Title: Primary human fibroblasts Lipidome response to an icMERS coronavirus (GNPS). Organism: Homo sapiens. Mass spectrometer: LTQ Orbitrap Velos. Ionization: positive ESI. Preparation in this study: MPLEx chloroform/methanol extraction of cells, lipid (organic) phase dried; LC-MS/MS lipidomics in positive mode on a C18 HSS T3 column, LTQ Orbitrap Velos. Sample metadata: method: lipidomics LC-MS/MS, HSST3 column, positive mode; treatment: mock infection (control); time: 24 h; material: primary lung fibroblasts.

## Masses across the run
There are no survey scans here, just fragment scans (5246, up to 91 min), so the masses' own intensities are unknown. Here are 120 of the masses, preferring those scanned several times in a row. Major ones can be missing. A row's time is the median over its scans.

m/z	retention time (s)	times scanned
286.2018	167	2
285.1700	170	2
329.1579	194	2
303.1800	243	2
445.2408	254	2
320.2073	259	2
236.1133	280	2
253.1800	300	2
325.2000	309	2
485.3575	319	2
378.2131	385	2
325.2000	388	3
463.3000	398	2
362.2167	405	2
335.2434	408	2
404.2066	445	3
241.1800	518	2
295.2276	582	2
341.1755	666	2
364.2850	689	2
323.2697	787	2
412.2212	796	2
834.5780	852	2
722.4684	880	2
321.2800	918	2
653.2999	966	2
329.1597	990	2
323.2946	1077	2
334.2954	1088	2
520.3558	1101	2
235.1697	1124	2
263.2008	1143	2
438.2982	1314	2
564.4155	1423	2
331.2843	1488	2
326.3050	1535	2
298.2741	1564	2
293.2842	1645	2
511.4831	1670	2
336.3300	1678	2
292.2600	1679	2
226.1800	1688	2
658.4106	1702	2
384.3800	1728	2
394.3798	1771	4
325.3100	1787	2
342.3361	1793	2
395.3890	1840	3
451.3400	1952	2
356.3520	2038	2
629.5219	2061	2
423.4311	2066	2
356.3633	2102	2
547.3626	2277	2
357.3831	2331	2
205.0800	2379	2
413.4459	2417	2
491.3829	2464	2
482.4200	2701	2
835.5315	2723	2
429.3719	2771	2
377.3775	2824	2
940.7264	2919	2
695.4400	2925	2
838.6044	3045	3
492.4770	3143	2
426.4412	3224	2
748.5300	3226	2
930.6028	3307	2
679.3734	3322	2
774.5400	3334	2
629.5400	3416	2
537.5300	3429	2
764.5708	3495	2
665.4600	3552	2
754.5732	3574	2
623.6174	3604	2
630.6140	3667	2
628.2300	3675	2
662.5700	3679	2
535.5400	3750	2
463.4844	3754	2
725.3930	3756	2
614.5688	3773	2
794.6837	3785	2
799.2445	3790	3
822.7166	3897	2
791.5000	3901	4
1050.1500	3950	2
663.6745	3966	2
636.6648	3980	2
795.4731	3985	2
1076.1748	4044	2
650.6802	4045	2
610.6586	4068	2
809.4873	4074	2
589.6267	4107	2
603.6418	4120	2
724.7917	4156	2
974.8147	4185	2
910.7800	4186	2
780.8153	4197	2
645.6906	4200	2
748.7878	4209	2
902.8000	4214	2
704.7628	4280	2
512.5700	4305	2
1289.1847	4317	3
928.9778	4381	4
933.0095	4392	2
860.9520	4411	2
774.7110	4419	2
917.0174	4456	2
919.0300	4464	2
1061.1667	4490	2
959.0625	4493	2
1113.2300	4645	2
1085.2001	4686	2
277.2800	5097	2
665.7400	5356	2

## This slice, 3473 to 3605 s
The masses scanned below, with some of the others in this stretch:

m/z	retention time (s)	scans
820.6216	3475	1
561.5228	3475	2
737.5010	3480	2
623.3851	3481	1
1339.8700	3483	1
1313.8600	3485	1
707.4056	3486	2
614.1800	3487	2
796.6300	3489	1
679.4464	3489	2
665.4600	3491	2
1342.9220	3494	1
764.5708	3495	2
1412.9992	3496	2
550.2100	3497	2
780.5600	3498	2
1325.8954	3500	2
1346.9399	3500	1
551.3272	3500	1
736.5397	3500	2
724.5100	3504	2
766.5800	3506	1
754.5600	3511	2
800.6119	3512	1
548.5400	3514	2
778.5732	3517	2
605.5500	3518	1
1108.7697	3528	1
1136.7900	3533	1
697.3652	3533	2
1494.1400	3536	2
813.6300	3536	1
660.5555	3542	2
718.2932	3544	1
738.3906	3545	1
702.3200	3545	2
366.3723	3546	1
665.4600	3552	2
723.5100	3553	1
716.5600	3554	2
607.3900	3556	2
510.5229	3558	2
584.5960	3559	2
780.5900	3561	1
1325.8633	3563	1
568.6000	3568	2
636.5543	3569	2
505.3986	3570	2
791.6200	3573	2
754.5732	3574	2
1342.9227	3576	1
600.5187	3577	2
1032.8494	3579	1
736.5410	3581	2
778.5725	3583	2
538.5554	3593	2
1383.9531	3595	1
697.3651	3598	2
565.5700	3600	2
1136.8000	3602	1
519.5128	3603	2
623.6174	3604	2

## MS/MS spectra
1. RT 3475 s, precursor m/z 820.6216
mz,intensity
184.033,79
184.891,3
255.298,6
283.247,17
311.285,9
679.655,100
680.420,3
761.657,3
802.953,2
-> Ion formula probably C48H87NO7P+. This scan alone may not settle the call.

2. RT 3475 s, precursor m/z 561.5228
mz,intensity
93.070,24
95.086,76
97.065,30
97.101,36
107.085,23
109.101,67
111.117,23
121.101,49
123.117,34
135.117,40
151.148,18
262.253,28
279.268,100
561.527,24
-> Likely formula C37H68O3 ([M+H]+, ion C37H69O3+).
Peak assignments:
- 93.070: C7H9+
- 95.086: C7H11+
- 97.065: C6H9O+
- 97.101: C7H13+
- 107.085: C8H11+
- 109.101: C8H13+
- 111.117: C8H15+
- 121.101: C9H13+
- 123.117: C9H15+
- 135.117: C10H15+
- 151.148: C11H19+
- 279.268: C19H35O+
- 561.527: precursor

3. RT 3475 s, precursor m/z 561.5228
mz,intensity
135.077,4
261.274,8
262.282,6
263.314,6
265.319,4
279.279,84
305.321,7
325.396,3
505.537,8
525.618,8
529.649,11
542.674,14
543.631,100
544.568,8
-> Ion formula probably C37H69O3+. This scan alone may not settle the call. Some main peaks are unassigned, so the spectrum may be mixed.

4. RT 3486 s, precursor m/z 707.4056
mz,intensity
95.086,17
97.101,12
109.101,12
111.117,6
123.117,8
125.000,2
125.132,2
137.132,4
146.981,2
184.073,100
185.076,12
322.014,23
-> By mass alone: 123.117 C9H15+, 111.117 C8H15+, 109.101 C8H13+, 97.101 C7H13+, 95.086 C7H11+. No formula scored well. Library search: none.

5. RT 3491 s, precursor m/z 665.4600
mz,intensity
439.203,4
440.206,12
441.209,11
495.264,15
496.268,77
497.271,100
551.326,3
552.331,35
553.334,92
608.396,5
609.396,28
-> Ion formula probably C42H64O4P+. The selected precursor is its M+2 isotope peak.

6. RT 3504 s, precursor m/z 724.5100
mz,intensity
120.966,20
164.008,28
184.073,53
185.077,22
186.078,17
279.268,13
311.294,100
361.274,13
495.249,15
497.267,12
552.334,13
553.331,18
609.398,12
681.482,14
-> No formula scored well. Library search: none.

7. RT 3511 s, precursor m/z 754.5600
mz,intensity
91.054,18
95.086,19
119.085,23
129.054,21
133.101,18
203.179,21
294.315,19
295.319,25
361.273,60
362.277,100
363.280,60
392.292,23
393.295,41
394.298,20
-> By mass alone: 133.101 C10H13+, 119.085 C9H11+, 95.086 C7H11+, 91.054 C7H7+. Often a marker: 91.054 (benzyl or tropylium); isomers are possible. No formula scored well. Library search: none.

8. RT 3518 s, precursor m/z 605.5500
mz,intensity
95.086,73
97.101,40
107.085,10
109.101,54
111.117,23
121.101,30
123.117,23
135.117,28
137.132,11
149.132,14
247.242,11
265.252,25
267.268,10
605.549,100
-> Likely formula C39H74O5 ([M+H-H2O]+, ion C39H73O4+). Likely class: Glycerolipids.
Peak assignments:
- 95.086: C7H11+
- 97.101: C7H13+
- 107.085: C8H11+
- 109.101: C8H13+
- 111.117: C8H15+
- 121.101: C9H13+
- 123.117: C9H15+
- 135.117: C10H15+
- 137.132: C10H17+
- 149.132: C11H17+
- 247.242: C18H31+
- 265.252: C18H33O+
- 267.268: C18H35O+
- 605.549: precursor

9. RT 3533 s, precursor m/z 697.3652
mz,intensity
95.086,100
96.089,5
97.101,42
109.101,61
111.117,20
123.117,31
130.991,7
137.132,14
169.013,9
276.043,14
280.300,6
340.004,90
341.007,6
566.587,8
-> By mass alone: 137.132 C10H17+, 123.117 C9H15+, 111.117 C8H15+, 109.101 C8H13+, 97.101 C7H13+, 95.086 C7H11+. No formula scored well. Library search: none.

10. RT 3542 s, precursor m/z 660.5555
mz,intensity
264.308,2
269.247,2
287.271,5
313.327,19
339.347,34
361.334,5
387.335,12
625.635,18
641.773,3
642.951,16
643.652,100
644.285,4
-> Reads as inorganic or metal-containing ion.

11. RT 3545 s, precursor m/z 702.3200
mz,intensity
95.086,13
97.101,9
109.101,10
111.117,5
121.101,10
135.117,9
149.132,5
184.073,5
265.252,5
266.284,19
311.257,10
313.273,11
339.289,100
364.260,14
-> By mass alone: 135.117 C10H15+, 121.101 C9H13+, 111.117 C8H15+, 109.101 C8H13+, 97.101 C7H13+, 95.086 C7H11+. No formula scored well. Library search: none.

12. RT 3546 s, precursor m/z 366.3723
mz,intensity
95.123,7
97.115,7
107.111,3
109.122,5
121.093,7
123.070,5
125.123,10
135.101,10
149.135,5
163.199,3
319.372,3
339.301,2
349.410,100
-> Composition C24H48NO+; not identified further. This scan alone may not settle the call. Some main peaks are unassigned, so the spectrum may be mixed.

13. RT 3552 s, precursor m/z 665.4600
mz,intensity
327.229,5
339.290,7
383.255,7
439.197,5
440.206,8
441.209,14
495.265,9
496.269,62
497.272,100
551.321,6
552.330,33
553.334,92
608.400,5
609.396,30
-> Ion formula probably C42H64O4P+. The selected precursor is its M+2 isotope peak.

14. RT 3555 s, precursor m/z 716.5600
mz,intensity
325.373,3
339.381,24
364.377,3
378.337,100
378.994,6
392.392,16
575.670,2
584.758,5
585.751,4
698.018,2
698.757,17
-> Likely formula C40H78NO7P ([M+H]+, ion C40H79NO7P+). Likely class: Glycerophospholipids. This scan alone may not settle the call.
Peak assignments:
- 378.337: C24H44NO2+
- 392.392: C26H50NO+

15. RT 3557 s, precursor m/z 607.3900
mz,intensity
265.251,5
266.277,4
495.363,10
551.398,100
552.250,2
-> Likely formula C38H55O4P ([M+H]+, ion C38H56O4P+). This scan alone may not settle the call.
Chance of each structure for C38H55O4P [M+H]+:
- CC(C)(C)c1ccc(OP(=O)(Oc2ccc(C(C)(C)C)cc2C(C)(C)C)Oc2ccc(C(C)(C)C)cc2C(C)(C)C)cc1 (in silico), p=0.11
- (2-tert-butylphenyl) bis(2,4-ditert-butylphenyl) phosphate, CC(C)(C)c1ccc(OP(=O)(Oc2ccccc2C(C)(C)C)Oc2ccc(C(C)(C)C)cc2C(C)(C)C)c(C(C)(C)C)c1, p=0.05
- not listed, p=0.84
Peak assignments:
- 265.251: C18H33O+

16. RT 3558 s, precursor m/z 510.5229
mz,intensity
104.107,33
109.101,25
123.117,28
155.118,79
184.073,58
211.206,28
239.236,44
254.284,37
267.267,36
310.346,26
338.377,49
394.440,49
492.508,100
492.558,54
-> By mass alone: 123.117 C9H15+, 109.101 C8H13+, 104.107 C5H14NO+. Often a marker: 104.107 (choline); isomers are possible. No formula scored well. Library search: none.

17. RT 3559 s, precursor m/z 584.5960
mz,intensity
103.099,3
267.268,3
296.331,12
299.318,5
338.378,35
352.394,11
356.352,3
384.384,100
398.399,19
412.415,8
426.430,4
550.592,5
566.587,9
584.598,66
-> Ion formula probably C37H78NO3+.
Peak assignments:
- 296.331: C20H42N+
- 338.378: C23H48N+
- 352.394: C24H50N+
- 384.384: C24H50NO2+
- 398.399: C25H52NO2+
- 412.415: C26H54NO2+
- 566.587: C37H76NO2+ loss of H2O
- 584.598: precursor

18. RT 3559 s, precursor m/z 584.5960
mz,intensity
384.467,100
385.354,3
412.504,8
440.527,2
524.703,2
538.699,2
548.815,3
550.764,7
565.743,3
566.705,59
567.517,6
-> Ion formula probably C37H78NO3+. This scan alone may not settle the call.

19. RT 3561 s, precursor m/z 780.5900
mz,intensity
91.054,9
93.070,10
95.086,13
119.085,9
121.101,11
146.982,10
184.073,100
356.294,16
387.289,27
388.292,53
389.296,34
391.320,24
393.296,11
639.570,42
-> Ion formula probably C45H83NO7P+. Likely class: Glycerophospholipids.
Peak assignments:
- 91.054: C7H7+
- 93.070: C7H9+
- 95.086: C7H11+
- 119.085: C9H11+
- 121.101: C9H13+
- 184.073: C5H15NO4P+
- 356.294: C24H38NO+
- 387.289: C25H39O3+
- 391.320: C25H43O3+
- 639.570: C43H75O3+

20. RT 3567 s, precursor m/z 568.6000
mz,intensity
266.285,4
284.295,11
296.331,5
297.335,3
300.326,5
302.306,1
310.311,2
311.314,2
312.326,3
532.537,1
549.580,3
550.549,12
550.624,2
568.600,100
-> No formula scored well. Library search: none.

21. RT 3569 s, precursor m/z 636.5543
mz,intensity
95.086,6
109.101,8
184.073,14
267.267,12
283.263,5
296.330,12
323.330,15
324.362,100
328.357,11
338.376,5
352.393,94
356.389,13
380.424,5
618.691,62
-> Ion formula probably C39H74NO5+.
Peak assignments:
- 95.086: C7H11+
- 109.101: C8H13+
- 267.267: C18H35O+
- 283.263: C18H35O2+
- 296.330: C20H42N+
- 323.330: C22H43O+
- 324.362: C22H46N+
- 328.357: C21H46NO+
- 338.376: C23H48N+
- 352.393: C24H50N+
- 356.389: C23H50NO+
- 380.424: C26H54N+

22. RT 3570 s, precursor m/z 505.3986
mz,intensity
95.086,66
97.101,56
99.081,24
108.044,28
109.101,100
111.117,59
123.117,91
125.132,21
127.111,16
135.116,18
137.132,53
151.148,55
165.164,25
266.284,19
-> By mass alone: 165.164 C12H21+, 151.148 C11H19+, 137.132 C10H17+, 125.132 C9H17+, 123.117 C9H15+, 111.117 C8H15+, 109.101 C8H13+, 97.101 C7H13+, 95.086 C7H11+. Tentative formulas, best first: C30H53N2O4+, score 0.27. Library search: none.

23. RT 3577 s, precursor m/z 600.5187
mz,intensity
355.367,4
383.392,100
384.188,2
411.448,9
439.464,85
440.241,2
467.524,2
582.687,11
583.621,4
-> Composition C35H70NO6+; not identified further. This scan alone may not settle the call.

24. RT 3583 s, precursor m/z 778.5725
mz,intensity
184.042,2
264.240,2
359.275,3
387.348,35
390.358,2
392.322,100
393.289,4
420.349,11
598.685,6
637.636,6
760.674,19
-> Composition C45H81NO7P+; not identified further. Likely class: Glycerophospholipids. This scan alone may not settle the call.
Peak assignments:
- 387.348: C23H47O4+
- 420.349: C26H46NO3+

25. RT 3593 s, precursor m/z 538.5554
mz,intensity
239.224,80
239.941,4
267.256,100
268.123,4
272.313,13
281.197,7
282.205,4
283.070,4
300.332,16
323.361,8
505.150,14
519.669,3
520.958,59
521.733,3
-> Likely formula C35H71NO2 ([M+H]+, ion C35H72NO2+). This scan alone may not settle the call.

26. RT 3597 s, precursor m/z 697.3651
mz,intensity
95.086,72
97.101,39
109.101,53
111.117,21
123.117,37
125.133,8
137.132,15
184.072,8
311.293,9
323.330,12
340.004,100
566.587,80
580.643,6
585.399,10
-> By mass alone: 137.132 C10H17+, 125.133 C9H17+, 123.117 C9H15+, 111.117 C8H15+, 109.101 C8H13+, 97.101 C7H13+, 95.086 C7H11+. No formula scored well. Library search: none.

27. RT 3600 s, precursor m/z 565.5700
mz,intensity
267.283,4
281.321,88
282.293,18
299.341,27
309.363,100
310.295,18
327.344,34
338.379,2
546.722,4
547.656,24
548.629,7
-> Composition C36H73N2O2+; not identified further. This scan alone may not settle the call.

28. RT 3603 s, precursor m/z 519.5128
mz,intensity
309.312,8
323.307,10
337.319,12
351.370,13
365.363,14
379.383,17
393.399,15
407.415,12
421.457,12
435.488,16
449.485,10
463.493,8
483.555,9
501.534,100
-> Ion formula probably C35H67O2+. This scan alone may not settle the call. Some main peaks are unassigned, so the spectrum may be mixed.

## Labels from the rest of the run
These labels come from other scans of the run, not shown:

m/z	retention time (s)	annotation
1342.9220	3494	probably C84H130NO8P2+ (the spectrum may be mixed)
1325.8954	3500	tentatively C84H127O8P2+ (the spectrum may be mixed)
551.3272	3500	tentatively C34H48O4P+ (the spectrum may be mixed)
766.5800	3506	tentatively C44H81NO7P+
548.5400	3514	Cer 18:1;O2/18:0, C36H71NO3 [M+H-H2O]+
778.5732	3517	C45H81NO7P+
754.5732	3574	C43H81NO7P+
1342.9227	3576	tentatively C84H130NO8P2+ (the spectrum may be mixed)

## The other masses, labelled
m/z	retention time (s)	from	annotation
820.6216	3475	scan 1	tentatively C48H87NO7P+
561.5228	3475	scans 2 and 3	probably C37H68O3 [M+H]+
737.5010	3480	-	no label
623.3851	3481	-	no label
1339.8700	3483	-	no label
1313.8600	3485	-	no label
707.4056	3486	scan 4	no label
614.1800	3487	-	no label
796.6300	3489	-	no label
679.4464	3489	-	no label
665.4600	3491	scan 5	perhaps an isotope peak of C42H64O4P+
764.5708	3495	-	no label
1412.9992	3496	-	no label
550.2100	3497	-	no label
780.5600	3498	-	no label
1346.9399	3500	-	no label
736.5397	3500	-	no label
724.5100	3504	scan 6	no label
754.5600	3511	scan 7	no label
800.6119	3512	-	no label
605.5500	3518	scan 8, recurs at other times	probably C39H74O5 [M+H-H2O]+ (perhaps background, or a peak's tail)
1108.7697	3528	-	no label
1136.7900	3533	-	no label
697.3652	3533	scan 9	no label
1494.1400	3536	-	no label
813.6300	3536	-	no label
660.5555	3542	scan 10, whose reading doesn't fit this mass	no label
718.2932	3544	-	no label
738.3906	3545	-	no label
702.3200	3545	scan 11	no label
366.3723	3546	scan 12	probably C24H48NO+ (the spectrum may be mixed)
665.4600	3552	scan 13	perhaps an isotope peak of C42H64O4P+
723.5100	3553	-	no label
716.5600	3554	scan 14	probably C40H78NO7P [M+H]+
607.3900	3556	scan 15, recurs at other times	probably C38H55O4P [M+H]+ (perhaps background, or a peak's tail)
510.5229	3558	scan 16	no label
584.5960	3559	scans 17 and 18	tentatively C37H78NO3+
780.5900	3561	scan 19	tentatively C45H83NO7P+
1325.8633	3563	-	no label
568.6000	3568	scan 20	no label
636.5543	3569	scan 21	tentatively C39H74NO5+
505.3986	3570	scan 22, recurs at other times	no label (perhaps background, or a peak's tail)
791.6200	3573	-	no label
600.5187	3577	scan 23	probably C35H70NO6+
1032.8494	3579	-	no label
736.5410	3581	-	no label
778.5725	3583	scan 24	probably C45H81NO7P+
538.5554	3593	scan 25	probably C35H71NO2 [M+H]+
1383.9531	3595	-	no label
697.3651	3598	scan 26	no label
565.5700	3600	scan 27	probably C36H73N2O2+
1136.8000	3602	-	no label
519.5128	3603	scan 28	tentatively C35H67O2+ (the spectrum may be mixed)
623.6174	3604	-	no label